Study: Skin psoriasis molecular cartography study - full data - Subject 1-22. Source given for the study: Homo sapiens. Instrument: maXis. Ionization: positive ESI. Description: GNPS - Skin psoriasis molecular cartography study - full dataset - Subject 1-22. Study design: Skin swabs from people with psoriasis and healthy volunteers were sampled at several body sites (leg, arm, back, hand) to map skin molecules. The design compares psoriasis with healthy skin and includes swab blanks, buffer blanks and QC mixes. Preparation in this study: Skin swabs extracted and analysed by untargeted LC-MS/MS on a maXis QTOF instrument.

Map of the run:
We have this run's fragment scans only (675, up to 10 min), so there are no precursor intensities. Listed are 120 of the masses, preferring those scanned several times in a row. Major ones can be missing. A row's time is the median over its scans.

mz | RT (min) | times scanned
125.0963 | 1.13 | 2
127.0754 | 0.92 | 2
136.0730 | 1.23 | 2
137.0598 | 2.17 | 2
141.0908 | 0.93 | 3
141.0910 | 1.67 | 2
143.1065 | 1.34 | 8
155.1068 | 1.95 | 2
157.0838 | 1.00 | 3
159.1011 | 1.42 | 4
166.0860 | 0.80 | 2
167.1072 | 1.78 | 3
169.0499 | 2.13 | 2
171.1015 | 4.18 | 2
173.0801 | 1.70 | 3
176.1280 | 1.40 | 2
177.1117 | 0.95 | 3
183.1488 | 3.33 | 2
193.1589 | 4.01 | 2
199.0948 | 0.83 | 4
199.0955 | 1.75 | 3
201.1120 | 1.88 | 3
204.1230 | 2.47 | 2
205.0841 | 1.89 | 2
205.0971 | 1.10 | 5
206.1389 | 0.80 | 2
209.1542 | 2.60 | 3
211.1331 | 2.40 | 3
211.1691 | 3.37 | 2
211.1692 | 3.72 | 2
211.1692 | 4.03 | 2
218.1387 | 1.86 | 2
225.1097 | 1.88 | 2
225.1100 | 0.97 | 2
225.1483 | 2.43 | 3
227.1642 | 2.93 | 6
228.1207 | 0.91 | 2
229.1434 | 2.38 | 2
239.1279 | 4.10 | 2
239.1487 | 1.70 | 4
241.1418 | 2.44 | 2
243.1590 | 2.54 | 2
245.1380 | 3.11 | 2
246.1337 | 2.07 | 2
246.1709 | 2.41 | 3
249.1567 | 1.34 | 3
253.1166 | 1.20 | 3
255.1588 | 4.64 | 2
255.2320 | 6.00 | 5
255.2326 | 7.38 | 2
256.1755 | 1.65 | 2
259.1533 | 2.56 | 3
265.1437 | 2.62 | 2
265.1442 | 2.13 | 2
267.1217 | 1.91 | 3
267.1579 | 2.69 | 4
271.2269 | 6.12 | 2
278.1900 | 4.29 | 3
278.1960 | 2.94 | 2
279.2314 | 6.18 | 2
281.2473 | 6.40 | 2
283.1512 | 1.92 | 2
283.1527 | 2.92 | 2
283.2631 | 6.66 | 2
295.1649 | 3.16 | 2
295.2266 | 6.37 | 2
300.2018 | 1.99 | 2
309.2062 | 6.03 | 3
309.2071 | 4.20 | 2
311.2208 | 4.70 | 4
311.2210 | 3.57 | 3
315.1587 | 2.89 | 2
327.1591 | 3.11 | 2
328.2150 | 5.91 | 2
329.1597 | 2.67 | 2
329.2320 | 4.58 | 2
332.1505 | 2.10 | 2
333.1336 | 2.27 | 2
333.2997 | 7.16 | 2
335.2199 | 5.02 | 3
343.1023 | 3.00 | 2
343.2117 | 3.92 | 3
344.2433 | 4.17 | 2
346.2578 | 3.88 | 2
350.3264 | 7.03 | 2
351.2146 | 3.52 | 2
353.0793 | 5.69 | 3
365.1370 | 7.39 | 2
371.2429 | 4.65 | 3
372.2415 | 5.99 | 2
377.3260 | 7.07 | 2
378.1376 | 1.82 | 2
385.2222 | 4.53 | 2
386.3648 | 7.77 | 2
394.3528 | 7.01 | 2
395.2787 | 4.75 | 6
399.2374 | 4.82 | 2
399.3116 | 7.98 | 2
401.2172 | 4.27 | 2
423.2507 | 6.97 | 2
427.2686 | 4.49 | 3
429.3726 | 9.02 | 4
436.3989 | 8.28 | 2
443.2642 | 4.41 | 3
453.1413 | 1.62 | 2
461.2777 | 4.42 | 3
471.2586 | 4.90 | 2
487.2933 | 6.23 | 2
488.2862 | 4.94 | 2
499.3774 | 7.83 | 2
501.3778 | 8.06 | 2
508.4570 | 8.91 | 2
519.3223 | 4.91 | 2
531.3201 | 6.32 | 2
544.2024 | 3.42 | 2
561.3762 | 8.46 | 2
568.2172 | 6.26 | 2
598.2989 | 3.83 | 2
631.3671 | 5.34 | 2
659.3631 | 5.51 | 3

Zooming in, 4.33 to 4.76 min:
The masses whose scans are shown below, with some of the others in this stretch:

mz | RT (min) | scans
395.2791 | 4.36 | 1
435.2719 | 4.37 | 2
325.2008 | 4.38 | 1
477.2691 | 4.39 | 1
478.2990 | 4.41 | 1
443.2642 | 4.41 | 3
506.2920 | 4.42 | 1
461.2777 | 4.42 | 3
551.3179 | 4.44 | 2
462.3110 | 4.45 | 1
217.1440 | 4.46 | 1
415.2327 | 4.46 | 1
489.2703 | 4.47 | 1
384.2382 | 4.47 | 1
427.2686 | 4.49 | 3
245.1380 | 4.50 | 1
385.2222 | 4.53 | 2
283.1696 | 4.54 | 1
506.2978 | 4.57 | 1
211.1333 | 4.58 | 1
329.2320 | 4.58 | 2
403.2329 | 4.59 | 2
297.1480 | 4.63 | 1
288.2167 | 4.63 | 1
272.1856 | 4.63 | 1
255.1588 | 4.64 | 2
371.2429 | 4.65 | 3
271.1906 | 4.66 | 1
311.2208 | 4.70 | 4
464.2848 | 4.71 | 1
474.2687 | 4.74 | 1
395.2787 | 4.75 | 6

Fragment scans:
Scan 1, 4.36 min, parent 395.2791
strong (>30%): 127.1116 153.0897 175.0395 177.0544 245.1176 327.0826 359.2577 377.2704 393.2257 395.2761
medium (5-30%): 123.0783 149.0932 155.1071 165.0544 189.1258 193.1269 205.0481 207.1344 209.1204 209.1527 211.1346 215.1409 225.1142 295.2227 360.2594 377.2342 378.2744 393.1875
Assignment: Ion formula probably C23H39O5+.

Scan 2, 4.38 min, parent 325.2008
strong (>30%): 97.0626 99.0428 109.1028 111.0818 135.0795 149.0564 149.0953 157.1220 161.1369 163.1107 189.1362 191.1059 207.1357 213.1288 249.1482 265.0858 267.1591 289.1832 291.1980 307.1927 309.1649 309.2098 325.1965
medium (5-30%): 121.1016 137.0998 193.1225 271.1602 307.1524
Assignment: Likely formula C18H28O5 ([M+H]+, ion C18H29O5+).

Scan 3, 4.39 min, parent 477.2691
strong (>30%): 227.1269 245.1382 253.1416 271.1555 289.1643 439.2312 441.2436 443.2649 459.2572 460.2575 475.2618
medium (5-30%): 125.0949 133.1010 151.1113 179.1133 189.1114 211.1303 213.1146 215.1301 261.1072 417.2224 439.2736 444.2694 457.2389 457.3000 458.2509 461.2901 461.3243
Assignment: Precursor loses H2O to 459.2572. Fragments with one fitting formula: 133.1010 C10H13+. Ranked ion formulas (unconfirmed): C24H37N4O6+ 0.13.

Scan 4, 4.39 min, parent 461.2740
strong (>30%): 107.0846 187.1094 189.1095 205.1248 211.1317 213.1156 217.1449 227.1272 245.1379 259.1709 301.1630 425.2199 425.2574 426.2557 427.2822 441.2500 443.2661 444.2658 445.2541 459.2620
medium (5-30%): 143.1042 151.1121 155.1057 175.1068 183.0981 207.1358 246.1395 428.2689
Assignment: Ion formula probably C23H41O9+. Another ion of the same compound would help confirm this.

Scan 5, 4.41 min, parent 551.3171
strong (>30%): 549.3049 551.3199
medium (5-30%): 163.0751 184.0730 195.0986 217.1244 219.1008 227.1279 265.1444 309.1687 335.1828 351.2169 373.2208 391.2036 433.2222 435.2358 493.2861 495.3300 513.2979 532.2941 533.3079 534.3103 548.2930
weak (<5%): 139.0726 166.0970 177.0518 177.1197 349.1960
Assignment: Precursor loses H2O to 533.3079.

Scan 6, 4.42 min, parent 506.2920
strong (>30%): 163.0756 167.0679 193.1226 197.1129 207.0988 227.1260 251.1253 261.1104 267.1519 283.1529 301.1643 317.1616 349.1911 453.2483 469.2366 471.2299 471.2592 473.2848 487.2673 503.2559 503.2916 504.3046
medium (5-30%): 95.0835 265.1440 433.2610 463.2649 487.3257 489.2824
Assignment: Ion formula probably C24H44NO10+. A better scan would help confirm this.

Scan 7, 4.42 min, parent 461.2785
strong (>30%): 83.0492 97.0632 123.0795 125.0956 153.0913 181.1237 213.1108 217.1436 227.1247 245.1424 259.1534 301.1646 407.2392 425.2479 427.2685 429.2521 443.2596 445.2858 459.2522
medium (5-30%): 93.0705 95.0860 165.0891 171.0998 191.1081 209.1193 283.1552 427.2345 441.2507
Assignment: Precursor loses CH4O to 429.2521. Fragments with one fitting formula: 95.0860 C7H11+, 93.0705 C7H9+.

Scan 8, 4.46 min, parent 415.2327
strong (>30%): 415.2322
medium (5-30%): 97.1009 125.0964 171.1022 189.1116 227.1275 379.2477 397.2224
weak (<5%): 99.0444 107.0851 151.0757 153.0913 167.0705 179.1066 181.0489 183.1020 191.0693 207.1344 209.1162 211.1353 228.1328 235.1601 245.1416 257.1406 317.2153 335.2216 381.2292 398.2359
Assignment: Ion formula probably C21H35O8+. Possibly formed in the source.
Annotated peaks: m/z 97.1009 C7H13+; m/z 99.0444 C5H7O2+; m/z 107.0851 C8H11+; m/z 125.0964 C8H13O+; m/z 151.0757 C9H11O2+; m/z 153.0913 C9H13O2+; m/z 167.0705 C9H11O3+; m/z 171.1022 C9H15O3+; m/z 179.1066 C11H15O2+; m/z 181.0489 C9H9O4+; m/z 183.1020 C10H15O3+; m/z 189.1116 C9H17O4+; m/z 191.0693 C11H11O3+; m/z 209.1162 C12H17O3+; m/z 227.1275 C12H19O4+; m/z 335.2216 C20H31O4+ (loss of CH4O4); m/z 397.2224 C21H33O7+ (loss of H2O); m/z 415.2322 precursor

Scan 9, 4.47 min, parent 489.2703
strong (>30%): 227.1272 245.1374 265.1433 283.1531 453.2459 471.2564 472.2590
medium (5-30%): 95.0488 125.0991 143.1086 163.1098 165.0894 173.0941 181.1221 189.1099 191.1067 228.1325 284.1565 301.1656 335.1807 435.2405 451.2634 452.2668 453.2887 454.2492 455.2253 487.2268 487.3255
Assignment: Ion formula probably C24H41O10+.
Annotated peaks: m/z 95.0488 C6H7O+; m/z 181.1221 C11H17O2+; m/z 191.1067 C12H15O2+; m/z 227.1272 C12H19O4+; m/z 245.1374 C12H21O5+; m/z 265.1433 C15H21O4+; m/z 283.1531 C15H23O5+; m/z 301.1656 C15H25O6+; m/z 435.2405 C24H35O7+ (loss of 3 H2O); m/z 453.2459 C24H37O8+ (loss of 2 H2O); m/z 455.2253 C23H35O9+; m/z 471.2564 C24H39O9+ (loss of H2O)

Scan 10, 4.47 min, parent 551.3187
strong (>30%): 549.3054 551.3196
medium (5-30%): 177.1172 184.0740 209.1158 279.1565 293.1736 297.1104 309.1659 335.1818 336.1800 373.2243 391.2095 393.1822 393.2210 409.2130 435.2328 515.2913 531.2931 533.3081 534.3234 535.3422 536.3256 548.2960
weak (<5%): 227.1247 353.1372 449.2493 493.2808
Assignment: Ion formula probably C28H48NaO9+.

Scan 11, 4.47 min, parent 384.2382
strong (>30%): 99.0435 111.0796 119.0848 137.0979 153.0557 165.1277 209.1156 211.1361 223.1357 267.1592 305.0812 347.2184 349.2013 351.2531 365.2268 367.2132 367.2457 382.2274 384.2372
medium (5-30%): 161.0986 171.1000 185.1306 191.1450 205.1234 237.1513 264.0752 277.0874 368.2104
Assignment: Ion formula probably C20H34NO6+.

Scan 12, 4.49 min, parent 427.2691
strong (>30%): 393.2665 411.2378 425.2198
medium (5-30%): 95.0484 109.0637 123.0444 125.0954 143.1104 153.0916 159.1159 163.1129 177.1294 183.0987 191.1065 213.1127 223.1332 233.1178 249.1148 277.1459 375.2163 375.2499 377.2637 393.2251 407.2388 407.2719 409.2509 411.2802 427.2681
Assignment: No confident match or formula.

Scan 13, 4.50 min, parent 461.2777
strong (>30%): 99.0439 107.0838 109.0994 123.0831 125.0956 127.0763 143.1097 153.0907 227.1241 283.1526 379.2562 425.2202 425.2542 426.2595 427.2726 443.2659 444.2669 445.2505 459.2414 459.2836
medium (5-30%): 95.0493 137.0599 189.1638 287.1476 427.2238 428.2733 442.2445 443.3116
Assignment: Precursor loses H2O to 443.2659, 2 H2O to 425.2542. Fragments with one fitting formula: 127.0763 C7H11O2+.

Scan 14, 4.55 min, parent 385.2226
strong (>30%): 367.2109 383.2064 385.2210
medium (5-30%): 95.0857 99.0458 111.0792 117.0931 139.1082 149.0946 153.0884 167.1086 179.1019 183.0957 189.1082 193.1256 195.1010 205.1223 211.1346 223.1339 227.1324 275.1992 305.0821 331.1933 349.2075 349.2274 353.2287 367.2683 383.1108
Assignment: Ion formula probably C20H33O7+.

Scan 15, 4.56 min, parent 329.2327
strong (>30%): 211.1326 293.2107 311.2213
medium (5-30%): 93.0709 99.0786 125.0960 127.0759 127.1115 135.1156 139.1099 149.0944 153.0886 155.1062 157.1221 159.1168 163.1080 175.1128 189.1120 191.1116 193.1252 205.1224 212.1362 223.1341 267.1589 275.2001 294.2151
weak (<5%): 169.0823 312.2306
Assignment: Likely formula C18H32O5 ([M+H]+, ion C18H33O5+).
Annotated peaks: m/z 93.0709 C7H9+; m/z 125.0960 C8H13O+; m/z 127.0759 C7H11O2+; m/z 127.1115 C8H15O+; m/z 135.1156 C10H15+; m/z 155.1062 C9H15O2+; m/z 157.1221 C9H17O2+; m/z 159.1168 C12H15+; m/z 175.1128 C12H15O+; m/z 189.1120 C9H17O4+; m/z 211.1326 C12H19O3+; m/z 267.1589 C15H23O4+; m/z 275.2001 C18H27O2+ (loss of 3 H2O); m/z 293.2107 C18H29O3+ (loss of 2 H2O); m/z 311.2213 C18H31O4+ (loss of H2O)

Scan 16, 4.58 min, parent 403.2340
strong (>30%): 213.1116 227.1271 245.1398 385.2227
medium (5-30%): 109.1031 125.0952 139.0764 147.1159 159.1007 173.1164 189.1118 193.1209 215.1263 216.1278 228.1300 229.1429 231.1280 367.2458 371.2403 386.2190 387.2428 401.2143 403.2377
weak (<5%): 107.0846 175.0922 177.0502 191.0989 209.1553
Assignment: Likely formula C21H30N4O4 ([M+H]+, ion C21H31N4O4+).
Annotated peaks: m/z 107.0846 C8H11+; m/z 125.0952 C8H13O+; m/z 139.0764 C8H11O2+; m/z 147.1159 C11H15+; m/z 159.1007 C8H15O3+; m/z 173.1164 C9H17O3+; m/z 189.1118 C9H17O4+; m/z 245.1398 C13H17N4O+; m/z 385.2227 C21H29N4O3+ (loss of H2O); m/z 403.2377 precursor

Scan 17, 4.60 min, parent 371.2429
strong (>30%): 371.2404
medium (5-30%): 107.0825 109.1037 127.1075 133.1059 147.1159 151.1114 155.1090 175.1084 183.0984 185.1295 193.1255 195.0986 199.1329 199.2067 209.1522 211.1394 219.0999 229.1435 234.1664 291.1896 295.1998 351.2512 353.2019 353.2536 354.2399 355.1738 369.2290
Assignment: Ion formula probably C20H35O6+.

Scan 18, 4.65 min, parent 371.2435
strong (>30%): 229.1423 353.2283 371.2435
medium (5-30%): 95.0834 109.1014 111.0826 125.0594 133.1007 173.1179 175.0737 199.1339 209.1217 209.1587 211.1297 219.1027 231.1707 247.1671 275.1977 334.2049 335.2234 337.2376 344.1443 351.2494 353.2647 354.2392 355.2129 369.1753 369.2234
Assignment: Ion formula probably C20H35O6+.

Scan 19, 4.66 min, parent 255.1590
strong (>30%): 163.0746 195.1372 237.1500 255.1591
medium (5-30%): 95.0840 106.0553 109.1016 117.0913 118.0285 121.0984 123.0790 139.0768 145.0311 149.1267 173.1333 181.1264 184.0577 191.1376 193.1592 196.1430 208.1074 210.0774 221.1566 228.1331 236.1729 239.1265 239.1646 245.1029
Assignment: Likely formula C14H22O4 ([M+H]+, ion C14H23O4+).

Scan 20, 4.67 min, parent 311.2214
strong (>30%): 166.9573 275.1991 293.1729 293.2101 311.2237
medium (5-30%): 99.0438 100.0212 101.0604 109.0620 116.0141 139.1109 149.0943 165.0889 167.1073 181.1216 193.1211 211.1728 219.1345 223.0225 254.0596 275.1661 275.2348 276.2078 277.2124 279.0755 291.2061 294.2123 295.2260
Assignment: Likely formula C18H30O4 ([M+H]+, ion C18H31O4+).

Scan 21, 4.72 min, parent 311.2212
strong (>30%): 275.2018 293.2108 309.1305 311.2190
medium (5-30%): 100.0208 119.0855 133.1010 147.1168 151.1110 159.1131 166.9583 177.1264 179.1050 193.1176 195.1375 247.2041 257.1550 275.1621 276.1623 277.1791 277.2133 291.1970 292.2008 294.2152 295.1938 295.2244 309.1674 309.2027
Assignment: The ion is C18H31O4+.

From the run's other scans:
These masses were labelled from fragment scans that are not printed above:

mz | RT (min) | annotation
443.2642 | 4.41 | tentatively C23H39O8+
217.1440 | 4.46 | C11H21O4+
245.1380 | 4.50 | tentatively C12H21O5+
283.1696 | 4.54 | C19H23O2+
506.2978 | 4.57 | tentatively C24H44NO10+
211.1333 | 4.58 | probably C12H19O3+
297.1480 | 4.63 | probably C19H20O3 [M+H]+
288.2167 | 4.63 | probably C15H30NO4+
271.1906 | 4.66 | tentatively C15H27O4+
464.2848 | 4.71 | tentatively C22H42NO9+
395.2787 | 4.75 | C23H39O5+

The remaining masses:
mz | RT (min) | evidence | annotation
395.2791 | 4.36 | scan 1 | tentatively C23H39O5+
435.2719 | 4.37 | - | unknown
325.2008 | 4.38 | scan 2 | probably C18H28O5 [M+H]+
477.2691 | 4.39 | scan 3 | unknown
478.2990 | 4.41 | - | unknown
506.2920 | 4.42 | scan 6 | tentatively C24H44NO10+
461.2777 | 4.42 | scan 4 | tentatively C23H41O9+
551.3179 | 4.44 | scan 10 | tentatively C28H48NaO9+
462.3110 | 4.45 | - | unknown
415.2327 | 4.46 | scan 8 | tentatively C21H35O8+
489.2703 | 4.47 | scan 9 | tentatively C24H41O10+
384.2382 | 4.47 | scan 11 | tentatively C20H34NO6+
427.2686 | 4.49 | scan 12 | unknown
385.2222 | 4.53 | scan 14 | tentatively C20H33O7+
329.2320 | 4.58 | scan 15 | probably C18H32O5 [M+H]+
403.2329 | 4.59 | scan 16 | probably C21H30N4O4 [M+H]+
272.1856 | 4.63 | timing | probably [M+NH4]+ of the molecule that gives 255.1588 (C14H22O4)
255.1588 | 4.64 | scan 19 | probably C14H22O4 [M+H]+
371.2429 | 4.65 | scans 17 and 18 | tentatively C20H35O6+
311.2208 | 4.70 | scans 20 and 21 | probably C18H30O4 [M+H]+
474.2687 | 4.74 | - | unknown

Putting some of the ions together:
- At 4.64 min, 2 masses probably come from one molecule, C14H22O4: 255.1588 [M+H]+ and 272.1856 [M+NH4]+.